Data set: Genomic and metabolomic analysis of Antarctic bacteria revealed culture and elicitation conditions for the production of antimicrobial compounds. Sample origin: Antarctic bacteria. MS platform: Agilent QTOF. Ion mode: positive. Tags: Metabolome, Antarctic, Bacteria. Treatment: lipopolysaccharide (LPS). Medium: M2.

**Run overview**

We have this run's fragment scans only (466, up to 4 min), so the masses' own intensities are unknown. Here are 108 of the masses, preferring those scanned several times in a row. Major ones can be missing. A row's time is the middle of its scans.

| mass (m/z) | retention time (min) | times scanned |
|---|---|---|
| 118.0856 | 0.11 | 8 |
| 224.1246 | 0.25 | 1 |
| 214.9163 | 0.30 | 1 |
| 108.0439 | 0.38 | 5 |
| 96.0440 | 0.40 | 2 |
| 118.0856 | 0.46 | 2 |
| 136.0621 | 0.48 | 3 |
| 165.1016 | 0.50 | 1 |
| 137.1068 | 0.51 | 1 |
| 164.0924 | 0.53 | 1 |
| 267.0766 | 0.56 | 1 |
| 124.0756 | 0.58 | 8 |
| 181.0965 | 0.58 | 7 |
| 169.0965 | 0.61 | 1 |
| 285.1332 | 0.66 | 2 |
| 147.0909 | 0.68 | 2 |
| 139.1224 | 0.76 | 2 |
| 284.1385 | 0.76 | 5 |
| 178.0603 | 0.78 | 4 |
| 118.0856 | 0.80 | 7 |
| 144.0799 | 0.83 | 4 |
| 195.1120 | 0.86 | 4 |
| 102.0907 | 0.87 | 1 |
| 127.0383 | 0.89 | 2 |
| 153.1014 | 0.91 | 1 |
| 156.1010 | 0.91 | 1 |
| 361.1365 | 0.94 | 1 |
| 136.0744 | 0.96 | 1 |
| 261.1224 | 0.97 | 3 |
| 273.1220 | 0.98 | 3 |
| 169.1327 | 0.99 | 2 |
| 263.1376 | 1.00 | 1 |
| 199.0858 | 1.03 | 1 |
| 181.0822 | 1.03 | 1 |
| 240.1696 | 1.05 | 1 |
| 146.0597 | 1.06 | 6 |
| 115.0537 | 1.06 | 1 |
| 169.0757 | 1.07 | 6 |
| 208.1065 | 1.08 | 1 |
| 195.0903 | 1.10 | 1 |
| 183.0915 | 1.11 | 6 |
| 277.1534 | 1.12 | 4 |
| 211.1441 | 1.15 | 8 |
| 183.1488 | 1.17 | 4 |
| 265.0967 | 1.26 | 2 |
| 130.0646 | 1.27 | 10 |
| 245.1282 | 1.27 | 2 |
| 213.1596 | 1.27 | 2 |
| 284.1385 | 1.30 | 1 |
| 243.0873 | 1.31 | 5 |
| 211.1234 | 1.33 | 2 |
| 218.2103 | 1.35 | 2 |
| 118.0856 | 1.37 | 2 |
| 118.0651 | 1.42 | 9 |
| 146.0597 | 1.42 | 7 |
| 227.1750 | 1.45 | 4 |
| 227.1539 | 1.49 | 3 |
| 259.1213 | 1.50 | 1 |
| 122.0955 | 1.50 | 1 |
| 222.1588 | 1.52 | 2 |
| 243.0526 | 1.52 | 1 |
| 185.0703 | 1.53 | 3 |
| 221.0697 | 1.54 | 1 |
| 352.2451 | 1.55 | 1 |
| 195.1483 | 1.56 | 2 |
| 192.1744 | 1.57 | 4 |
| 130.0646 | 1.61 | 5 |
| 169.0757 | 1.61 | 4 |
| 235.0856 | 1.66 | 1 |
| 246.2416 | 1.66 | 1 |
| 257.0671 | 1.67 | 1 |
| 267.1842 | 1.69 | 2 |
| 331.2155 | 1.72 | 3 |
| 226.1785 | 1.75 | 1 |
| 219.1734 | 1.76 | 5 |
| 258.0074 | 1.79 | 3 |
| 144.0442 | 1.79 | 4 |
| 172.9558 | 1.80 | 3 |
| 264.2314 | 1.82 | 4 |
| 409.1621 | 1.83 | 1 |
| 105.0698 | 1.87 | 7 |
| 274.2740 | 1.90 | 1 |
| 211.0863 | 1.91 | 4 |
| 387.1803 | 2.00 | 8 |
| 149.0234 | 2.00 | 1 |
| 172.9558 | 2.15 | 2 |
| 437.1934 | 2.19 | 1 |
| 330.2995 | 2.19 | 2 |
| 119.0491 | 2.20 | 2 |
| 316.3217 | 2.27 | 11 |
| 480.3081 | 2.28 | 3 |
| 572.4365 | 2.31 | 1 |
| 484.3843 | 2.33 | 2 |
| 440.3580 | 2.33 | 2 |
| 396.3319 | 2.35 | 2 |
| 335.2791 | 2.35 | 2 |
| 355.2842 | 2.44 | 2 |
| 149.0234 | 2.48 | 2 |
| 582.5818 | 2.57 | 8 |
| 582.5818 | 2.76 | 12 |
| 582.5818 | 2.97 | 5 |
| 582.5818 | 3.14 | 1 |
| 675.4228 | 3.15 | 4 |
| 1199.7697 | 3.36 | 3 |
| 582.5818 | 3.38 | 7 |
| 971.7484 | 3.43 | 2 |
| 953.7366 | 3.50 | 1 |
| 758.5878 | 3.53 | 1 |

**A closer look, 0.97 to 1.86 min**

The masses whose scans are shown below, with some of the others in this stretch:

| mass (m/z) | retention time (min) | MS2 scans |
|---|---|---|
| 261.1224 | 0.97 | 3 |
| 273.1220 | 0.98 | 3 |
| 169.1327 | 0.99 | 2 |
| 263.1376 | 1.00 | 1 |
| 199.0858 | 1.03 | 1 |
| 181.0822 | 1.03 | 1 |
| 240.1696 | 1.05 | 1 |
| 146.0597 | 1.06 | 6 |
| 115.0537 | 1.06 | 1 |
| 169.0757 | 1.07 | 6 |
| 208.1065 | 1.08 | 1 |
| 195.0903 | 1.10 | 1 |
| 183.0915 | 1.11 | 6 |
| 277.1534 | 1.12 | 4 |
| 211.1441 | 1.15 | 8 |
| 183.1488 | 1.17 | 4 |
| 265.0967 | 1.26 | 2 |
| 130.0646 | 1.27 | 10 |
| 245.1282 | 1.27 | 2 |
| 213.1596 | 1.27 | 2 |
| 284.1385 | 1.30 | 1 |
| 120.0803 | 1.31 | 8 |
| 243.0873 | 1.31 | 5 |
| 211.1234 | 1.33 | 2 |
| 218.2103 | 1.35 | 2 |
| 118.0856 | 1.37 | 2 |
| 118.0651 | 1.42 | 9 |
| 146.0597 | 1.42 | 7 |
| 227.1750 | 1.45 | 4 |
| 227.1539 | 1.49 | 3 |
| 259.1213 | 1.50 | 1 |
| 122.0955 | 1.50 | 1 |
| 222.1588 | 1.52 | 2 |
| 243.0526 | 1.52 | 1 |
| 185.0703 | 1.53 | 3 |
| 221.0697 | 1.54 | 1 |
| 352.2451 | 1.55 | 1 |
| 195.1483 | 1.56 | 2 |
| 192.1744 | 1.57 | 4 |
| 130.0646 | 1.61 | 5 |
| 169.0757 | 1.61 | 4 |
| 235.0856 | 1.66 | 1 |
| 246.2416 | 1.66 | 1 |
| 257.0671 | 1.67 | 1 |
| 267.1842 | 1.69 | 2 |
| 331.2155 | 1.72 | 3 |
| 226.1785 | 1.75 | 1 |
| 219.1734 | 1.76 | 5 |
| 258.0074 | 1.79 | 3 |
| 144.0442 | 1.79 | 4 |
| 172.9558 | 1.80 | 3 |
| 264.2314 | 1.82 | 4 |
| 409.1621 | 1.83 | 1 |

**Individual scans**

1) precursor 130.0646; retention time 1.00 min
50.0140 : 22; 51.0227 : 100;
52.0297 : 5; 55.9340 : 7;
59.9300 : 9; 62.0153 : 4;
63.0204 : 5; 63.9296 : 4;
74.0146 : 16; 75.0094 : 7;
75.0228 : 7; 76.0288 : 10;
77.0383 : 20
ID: C9H7N, seen as [M+H]+. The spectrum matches Quinoline, c1ccc2ncccc2c1 (MSI level 2).
Assigned peaks:
- 77.0383 = C6H5+ phenyl
- 51.0227 = C4H3+

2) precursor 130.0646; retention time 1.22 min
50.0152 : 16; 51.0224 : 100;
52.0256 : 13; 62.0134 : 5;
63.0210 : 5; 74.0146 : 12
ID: C9H7N, [M+H]+: Quinoline or an isomer (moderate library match). c1ccc2ncccc2c1.
Assigned peaks:
- 51.0224 = C4H3+

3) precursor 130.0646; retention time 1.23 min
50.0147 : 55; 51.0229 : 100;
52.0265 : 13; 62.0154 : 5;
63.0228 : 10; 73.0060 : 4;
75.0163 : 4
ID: [M+H]+ of Quinoline (C9H7N); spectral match. c1ccc2ncccc2c1.
Assigned peaks:
- 63.0228 = C5H3+
- 51.0229 = C4H3+

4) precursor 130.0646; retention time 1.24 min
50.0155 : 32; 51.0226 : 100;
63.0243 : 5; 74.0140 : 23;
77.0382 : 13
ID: Putatively Quinoline (C9H7N, [M+H]+): c1ccc2ncccc2c1.
Assigned peaks:
- 77.0382 = C6H5+ phenyl
- 63.0243 = C5H3+
- 51.0226 = C4H3+

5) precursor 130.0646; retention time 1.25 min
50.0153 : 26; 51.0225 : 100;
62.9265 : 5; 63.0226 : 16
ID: Level 3: C9H7N | [M+H]+ | Quinoline or isomer | c1ccc2ncccc2c1.
Assigned peaks:
- 63.0226 = C5H3+
- 51.0225 = C4H3+

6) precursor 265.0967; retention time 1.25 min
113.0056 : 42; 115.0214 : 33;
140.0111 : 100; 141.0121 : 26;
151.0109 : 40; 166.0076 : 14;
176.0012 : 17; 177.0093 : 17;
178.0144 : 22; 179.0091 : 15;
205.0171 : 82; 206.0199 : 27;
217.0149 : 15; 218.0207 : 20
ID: Ion formula C16H13N2O2+; adduct and structure open. A better scan would help confirm this. Much of the strong signal is not assigned to this ion.

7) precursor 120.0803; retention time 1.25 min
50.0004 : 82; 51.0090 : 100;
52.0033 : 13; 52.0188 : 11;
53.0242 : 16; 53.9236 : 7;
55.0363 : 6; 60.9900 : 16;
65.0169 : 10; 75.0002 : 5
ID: Ion formula C8H10N+; adduct and structure open. A better scan would help confirm this. Confidence 0.98.
Assigned peaks:
- 52.0188 = C3H2N+

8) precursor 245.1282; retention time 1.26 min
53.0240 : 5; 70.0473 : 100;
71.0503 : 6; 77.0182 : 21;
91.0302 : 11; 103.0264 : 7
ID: Best ion formula, uncertain: C14H17N2O2+. A better scan would help confirm this. Much of the strong signal is not assigned to this ion.

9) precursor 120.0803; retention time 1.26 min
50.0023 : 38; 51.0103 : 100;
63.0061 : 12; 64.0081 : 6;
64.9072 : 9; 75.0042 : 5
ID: Ion formula C8H10N+; adduct and structure open. Confidence 0.99.
Assigned peaks:
- 50.0023 = C3N+

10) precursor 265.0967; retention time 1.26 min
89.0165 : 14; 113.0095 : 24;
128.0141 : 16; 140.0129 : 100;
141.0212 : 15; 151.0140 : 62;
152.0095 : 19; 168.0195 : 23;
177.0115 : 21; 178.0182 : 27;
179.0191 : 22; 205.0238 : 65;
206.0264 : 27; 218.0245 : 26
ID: Ion formula C16H13N2O2+; adduct and structure open. A better scan would help confirm this. Much of the strong signal is not assigned to this ion.

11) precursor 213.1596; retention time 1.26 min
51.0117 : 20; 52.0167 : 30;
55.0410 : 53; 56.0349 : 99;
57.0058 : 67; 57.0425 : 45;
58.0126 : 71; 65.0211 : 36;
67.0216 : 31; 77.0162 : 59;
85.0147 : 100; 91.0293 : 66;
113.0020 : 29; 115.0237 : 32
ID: Best ion formula, uncertain: C11H21N2O2+. A better scan would help confirm this. Much of the strong signal is not assigned to this ion.

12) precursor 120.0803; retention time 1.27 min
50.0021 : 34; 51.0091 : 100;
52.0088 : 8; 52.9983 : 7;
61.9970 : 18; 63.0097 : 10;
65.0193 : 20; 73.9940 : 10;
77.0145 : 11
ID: Ion formula C8H10N+; adduct and structure open. Confidence 0.99.
Assigned peaks:
- 50.0021 = C3N+

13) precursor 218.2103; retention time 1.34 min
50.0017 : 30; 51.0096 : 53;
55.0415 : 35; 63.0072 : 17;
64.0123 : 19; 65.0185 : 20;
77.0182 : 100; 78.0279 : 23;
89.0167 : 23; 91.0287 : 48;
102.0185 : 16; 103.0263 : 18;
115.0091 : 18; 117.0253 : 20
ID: Best ion formula, uncertain: C12H28NO2+. A better scan would help confirm this. Much of the strong signal is not assigned to this ion.

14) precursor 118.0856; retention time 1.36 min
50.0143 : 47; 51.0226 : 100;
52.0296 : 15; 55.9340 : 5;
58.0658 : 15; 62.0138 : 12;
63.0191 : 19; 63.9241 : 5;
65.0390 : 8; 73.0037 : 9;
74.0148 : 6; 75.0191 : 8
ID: Best ion formula, uncertain: C5H12NO2+. Confidence 0.67.
Assigned peaks:
- 65.0390 = C5H5+
- 58.0658 = C3H8N+
- 51.0226 = C4H3+

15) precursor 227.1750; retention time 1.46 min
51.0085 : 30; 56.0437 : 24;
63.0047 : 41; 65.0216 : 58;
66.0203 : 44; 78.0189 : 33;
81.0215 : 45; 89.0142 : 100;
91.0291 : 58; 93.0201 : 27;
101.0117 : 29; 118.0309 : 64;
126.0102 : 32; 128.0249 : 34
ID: Best ion formula, uncertain: C12H23N2O2+. A better scan would help confirm this. Much of the strong signal is not assigned to this ion.

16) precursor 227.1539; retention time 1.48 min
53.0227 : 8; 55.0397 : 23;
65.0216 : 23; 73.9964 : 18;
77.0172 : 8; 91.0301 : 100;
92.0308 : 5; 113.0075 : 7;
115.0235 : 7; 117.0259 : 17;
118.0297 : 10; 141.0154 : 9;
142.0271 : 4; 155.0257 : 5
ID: Ion C15H19N2+, likely [M+H]+ of C15H18N2; structure open. A better scan would help confirm this. Confidence 0.81.
Assigned peaks:
- 91.0301 = C5H3N2+

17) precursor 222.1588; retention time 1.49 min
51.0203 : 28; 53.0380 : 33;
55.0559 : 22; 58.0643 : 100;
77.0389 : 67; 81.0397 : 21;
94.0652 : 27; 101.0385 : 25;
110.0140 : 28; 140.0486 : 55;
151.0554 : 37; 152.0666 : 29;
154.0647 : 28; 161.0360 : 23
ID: Best ion formula, uncertain: C12H20N3O+. This ion alone may not settle the call.

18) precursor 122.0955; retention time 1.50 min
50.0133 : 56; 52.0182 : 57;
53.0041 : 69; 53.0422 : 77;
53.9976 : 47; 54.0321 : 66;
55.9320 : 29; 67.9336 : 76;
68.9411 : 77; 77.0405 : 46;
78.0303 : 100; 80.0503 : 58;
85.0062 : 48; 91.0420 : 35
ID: Ion C8H12N+, likely [M+H]+ of C8H11N; structure open. Much of the strong signal is not assigned to this ion.

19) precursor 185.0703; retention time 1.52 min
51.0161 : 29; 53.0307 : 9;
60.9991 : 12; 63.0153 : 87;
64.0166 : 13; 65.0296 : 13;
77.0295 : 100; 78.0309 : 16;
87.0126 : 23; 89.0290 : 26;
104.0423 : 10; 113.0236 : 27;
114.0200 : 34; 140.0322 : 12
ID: Ion formula C11H9N2O+; adduct and structure open. A better scan would help confirm this. Much of the strong signal is not assigned to this ion.

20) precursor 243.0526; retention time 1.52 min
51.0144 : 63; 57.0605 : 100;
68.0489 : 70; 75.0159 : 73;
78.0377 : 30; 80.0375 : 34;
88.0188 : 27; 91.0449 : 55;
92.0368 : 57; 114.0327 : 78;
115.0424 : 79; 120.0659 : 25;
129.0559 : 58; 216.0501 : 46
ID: Ion formula C14H8N2NaO+; adduct and structure open. This ion alone may not settle the call. Much of the strong signal is not assigned to this ion.

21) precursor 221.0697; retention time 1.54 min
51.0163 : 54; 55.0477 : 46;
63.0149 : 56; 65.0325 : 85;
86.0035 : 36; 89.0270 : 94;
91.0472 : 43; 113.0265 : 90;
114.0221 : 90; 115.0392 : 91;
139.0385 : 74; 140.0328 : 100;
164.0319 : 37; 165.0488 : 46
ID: Ion formula C14H9N2O+; adduct and structure open. A better scan would help confirm this. Much of the strong signal is not assigned to this ion.

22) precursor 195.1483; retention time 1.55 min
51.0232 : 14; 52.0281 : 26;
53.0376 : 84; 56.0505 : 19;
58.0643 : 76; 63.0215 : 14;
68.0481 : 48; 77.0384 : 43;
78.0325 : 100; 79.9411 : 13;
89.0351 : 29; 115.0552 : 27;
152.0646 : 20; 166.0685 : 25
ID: Best ion formula, uncertain: C11H19N2O+. A better scan would help confirm this. Confidence 0.89.
Assigned peaks:
- 78.0325 = C5H4N+
- 77.0384 = C6H5+
- 68.0481 = C4H6N+
- 63.0215 = C5H3+
- 58.0643 = C3H8N+
- 56.0505 = C3H6N+
- 53.0376 = C4H5+
- 51.0232 = C4H3+

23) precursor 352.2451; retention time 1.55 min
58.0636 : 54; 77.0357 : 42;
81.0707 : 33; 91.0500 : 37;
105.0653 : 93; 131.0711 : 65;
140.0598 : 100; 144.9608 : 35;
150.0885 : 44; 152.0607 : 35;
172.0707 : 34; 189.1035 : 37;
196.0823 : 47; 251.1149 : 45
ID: Fragments with one fitting formula: 81.0707 C6H9+, 58.0636 C3H8N+. Formula: undetermined. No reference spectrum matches.

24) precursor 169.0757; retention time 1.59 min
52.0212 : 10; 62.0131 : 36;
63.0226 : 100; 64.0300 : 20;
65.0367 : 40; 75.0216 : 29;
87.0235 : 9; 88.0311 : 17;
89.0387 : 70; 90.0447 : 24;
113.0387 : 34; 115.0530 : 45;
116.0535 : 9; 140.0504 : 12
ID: [M+H]+ of C11H8N2; best candidate, uncertain: Norharman, c1ccc2c(c1)[nH]c1cnccc12. Confidence 0.52.
Assigned peaks:
- 140.0504 = C10H6N+
- 115.0530 = C9H7+
- 113.0387 = C9H5+
- 89.0387 = C7H5+
- 63.0226 = C5H3+
Candidates for C11H8N2 [M+H]+, with the chance of each:
- 0.52 Norharman, c1ccc2c(c1)[nH]c1cnccc12
- 0.04 C1=Cc2c[nH]c3cccc(c23)C=N1
- 0.44 something else

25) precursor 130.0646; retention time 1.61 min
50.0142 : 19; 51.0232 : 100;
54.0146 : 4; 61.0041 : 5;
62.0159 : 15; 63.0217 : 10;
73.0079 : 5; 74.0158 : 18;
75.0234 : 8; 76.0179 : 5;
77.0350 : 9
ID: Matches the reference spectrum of Quinoline. Formula C9H7N, ion [M+H]+, structure c1ccc2ncccc2c1.
Assigned peaks:
- 63.0217 = C5H3+
- 51.0232 = C4H3+

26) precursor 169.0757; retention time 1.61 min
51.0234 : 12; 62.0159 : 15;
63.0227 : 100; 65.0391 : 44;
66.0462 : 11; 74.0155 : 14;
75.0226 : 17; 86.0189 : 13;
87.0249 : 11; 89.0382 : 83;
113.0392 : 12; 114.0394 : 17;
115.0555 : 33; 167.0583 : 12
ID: Ion formula C11H9N2+; adduct and structure open. Confidence 1.00.
Assigned peaks:
- 115.0555 = C9H7+
- 113.0392 = C9H5+
- 89.0382 = C7H5+
- 65.0391 = C5H5+
- 63.0227 = C5H3+
- 51.0234 = C4H3+

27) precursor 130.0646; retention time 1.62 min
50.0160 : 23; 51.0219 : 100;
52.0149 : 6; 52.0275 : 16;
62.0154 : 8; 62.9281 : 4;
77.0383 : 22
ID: Ion formula C9H8N+; adduct and structure open. Confidence 0.99. Likely class: Quinolines and derivatives.
Assigned peaks:
- 77.0383 = C6H5+
- 51.0219 = C4H3+

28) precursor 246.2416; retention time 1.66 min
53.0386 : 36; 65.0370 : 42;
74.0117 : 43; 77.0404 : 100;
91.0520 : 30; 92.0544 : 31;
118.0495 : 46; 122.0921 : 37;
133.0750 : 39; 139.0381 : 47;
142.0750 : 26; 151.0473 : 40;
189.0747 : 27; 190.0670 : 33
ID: Best ion formula, uncertain: C14H32NO2+. A better scan would help confirm this. Much of the strong signal is not assigned to this ion.

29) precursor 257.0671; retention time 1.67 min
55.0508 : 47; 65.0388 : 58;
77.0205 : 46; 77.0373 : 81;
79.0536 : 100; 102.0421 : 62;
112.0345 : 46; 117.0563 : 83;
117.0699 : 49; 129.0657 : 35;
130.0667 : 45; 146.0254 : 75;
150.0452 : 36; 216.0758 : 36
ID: Ion formula C15H10N2NaO+; adduct and structure open. This ion alone may not settle the call.

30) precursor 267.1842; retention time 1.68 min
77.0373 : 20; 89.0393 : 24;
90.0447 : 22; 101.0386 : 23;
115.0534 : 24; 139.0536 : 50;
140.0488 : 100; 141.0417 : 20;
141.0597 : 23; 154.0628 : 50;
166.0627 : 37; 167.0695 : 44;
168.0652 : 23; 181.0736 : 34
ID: Reads as calcium adduct ion (CaC14H29NO+). Confidence 0.55.

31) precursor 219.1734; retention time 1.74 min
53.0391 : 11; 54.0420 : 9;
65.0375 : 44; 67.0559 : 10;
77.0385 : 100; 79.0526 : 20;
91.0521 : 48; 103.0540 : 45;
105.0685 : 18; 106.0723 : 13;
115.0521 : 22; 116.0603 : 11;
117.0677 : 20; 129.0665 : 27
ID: Ion formula C15H23O+; adduct and structure open. Confidence 0.99.
Assigned peaks:
- 105.0685 = C8H9+
- 103.0540 = C8H7+
- 79.0526 = C6H7+
- 77.0385 = C6H5+
- 65.0375 = C5H5+
- 53.0391 = C4H5+

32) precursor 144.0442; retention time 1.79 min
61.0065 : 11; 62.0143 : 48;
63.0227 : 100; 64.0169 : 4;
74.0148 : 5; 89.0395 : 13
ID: Ion formula C9H6NO+; adduct and structure open. Confidence 1.00.
Assigned peaks:
- 89.0395 = C7H5+
- 63.0227 = C5H3+

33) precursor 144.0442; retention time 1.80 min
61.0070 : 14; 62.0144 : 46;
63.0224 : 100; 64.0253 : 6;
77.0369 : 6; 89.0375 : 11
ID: Ion formula C9H6NO+; adduct and structure open. Confidence 1.00.
Assigned peaks:
- 89.0375 = C7H5+
- 77.0369 = C6H5+
- 63.0224 = C5H3+

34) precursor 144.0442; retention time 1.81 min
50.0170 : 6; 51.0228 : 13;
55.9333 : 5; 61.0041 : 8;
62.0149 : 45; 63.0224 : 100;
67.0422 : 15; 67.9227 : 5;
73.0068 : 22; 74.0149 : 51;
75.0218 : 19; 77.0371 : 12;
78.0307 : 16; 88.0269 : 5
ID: Ion formula C9H6NO+; adduct and structure open. Confidence 1.00.
Assigned peaks:
- 77.0371 = C6H5+
- 63.0224 = C5H3+
- 51.0228 = C4H3+

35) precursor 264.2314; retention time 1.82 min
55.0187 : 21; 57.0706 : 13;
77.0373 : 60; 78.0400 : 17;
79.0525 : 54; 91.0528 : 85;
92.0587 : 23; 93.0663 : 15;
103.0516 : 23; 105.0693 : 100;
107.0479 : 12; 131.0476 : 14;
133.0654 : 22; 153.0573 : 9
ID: Ion formula C17H30NO+; adduct and structure open. Confidence 0.99.
Assigned peaks:
- 133.0654 = C9H9O+
- 107.0479 = C7H7O+
- 105.0693 = C8H9+
- 91.0528 = C7H7+
- 79.0525 = C6H7+
- 77.0373 = C6H5+
- 57.0706 = C4H9+
- 55.0187 = C3H3O+

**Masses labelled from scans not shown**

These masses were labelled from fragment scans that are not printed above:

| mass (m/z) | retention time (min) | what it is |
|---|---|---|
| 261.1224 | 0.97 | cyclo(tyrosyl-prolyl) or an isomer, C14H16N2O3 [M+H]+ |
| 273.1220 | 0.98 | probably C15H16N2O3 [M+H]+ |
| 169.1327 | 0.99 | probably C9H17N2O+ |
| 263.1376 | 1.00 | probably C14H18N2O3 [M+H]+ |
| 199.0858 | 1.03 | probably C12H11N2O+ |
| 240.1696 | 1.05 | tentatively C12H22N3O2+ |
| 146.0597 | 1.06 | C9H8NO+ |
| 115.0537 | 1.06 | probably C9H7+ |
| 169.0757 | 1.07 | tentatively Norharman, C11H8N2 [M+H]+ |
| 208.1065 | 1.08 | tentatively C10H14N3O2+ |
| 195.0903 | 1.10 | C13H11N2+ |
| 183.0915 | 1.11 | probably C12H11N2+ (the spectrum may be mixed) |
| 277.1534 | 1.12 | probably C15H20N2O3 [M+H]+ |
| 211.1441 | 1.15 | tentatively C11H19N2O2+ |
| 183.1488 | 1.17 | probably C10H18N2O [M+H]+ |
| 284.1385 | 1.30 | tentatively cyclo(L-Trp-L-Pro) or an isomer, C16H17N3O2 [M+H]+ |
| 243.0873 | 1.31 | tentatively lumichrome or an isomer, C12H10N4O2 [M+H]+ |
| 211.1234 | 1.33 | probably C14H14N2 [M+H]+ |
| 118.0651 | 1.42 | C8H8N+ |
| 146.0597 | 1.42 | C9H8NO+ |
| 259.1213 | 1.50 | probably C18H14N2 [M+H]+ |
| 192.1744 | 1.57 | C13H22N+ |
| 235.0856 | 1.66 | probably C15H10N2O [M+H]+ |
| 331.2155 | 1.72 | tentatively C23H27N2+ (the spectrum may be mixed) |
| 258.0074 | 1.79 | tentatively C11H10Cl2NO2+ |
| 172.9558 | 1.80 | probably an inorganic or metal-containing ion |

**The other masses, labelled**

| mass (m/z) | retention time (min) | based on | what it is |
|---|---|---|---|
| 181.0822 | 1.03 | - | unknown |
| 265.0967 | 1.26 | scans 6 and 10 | probably C16H13N2O2+ (the spectrum may be mixed) |
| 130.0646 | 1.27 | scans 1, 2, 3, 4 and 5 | putatively Quinoline, C9H7N [M+H]+ |
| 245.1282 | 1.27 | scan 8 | tentatively C14H17N2O2+ (the spectrum may be mixed) |
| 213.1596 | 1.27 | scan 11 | tentatively C11H21N2O2+ (the spectrum may be mixed) |
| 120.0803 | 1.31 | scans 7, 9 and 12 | probably C8H10N+ |
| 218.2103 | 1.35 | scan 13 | tentatively C12H28NO2+ (the spectrum may be mixed) |
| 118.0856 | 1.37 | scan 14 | tentatively C5H12NO2+ |
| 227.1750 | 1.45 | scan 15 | tentatively C12H23N2O2+ (the spectrum may be mixed) |
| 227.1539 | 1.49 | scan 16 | probably C15H18N2 [M+H]+ |
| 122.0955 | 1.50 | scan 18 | probably C8H11N [M+H]+ (the spectrum may be mixed) |
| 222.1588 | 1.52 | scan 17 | tentatively C12H20N3O+ |
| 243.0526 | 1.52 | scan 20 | probably C14H8N2NaO+ (the spectrum may be mixed) |
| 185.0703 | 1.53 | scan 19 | probably C11H9N2O+ (the spectrum may be mixed) |
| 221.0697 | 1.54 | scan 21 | probably C14H9N2O+ (the spectrum may be mixed) |
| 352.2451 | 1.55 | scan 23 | unknown |
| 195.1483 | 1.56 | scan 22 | tentatively C11H19N2O+ |
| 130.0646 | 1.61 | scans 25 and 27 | putatively Quinoline, C9H7N [M+H]+ |
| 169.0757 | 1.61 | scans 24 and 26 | tentatively Norharman, C11H8N2 [M+H]+ |
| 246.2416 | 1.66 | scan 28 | tentatively C14H32NO2+ (the spectrum may be mixed) |
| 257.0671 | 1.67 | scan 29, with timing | probably [M+Na]+ of the molecule that gives 235.0856 (C15H10N2O) |
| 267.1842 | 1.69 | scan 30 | probably a calcium adduct ion |
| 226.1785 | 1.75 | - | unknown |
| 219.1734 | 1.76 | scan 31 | C15H23O+ |
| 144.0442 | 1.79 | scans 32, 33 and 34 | C9H6NO+ |
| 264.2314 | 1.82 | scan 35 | C17H30NO+ |
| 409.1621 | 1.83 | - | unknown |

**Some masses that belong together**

- At 1.66 min, 2 masses probably come from one molecule, C15H10N2O: 235.0856 [M+H]+ and 257.0671 [M+Na]+.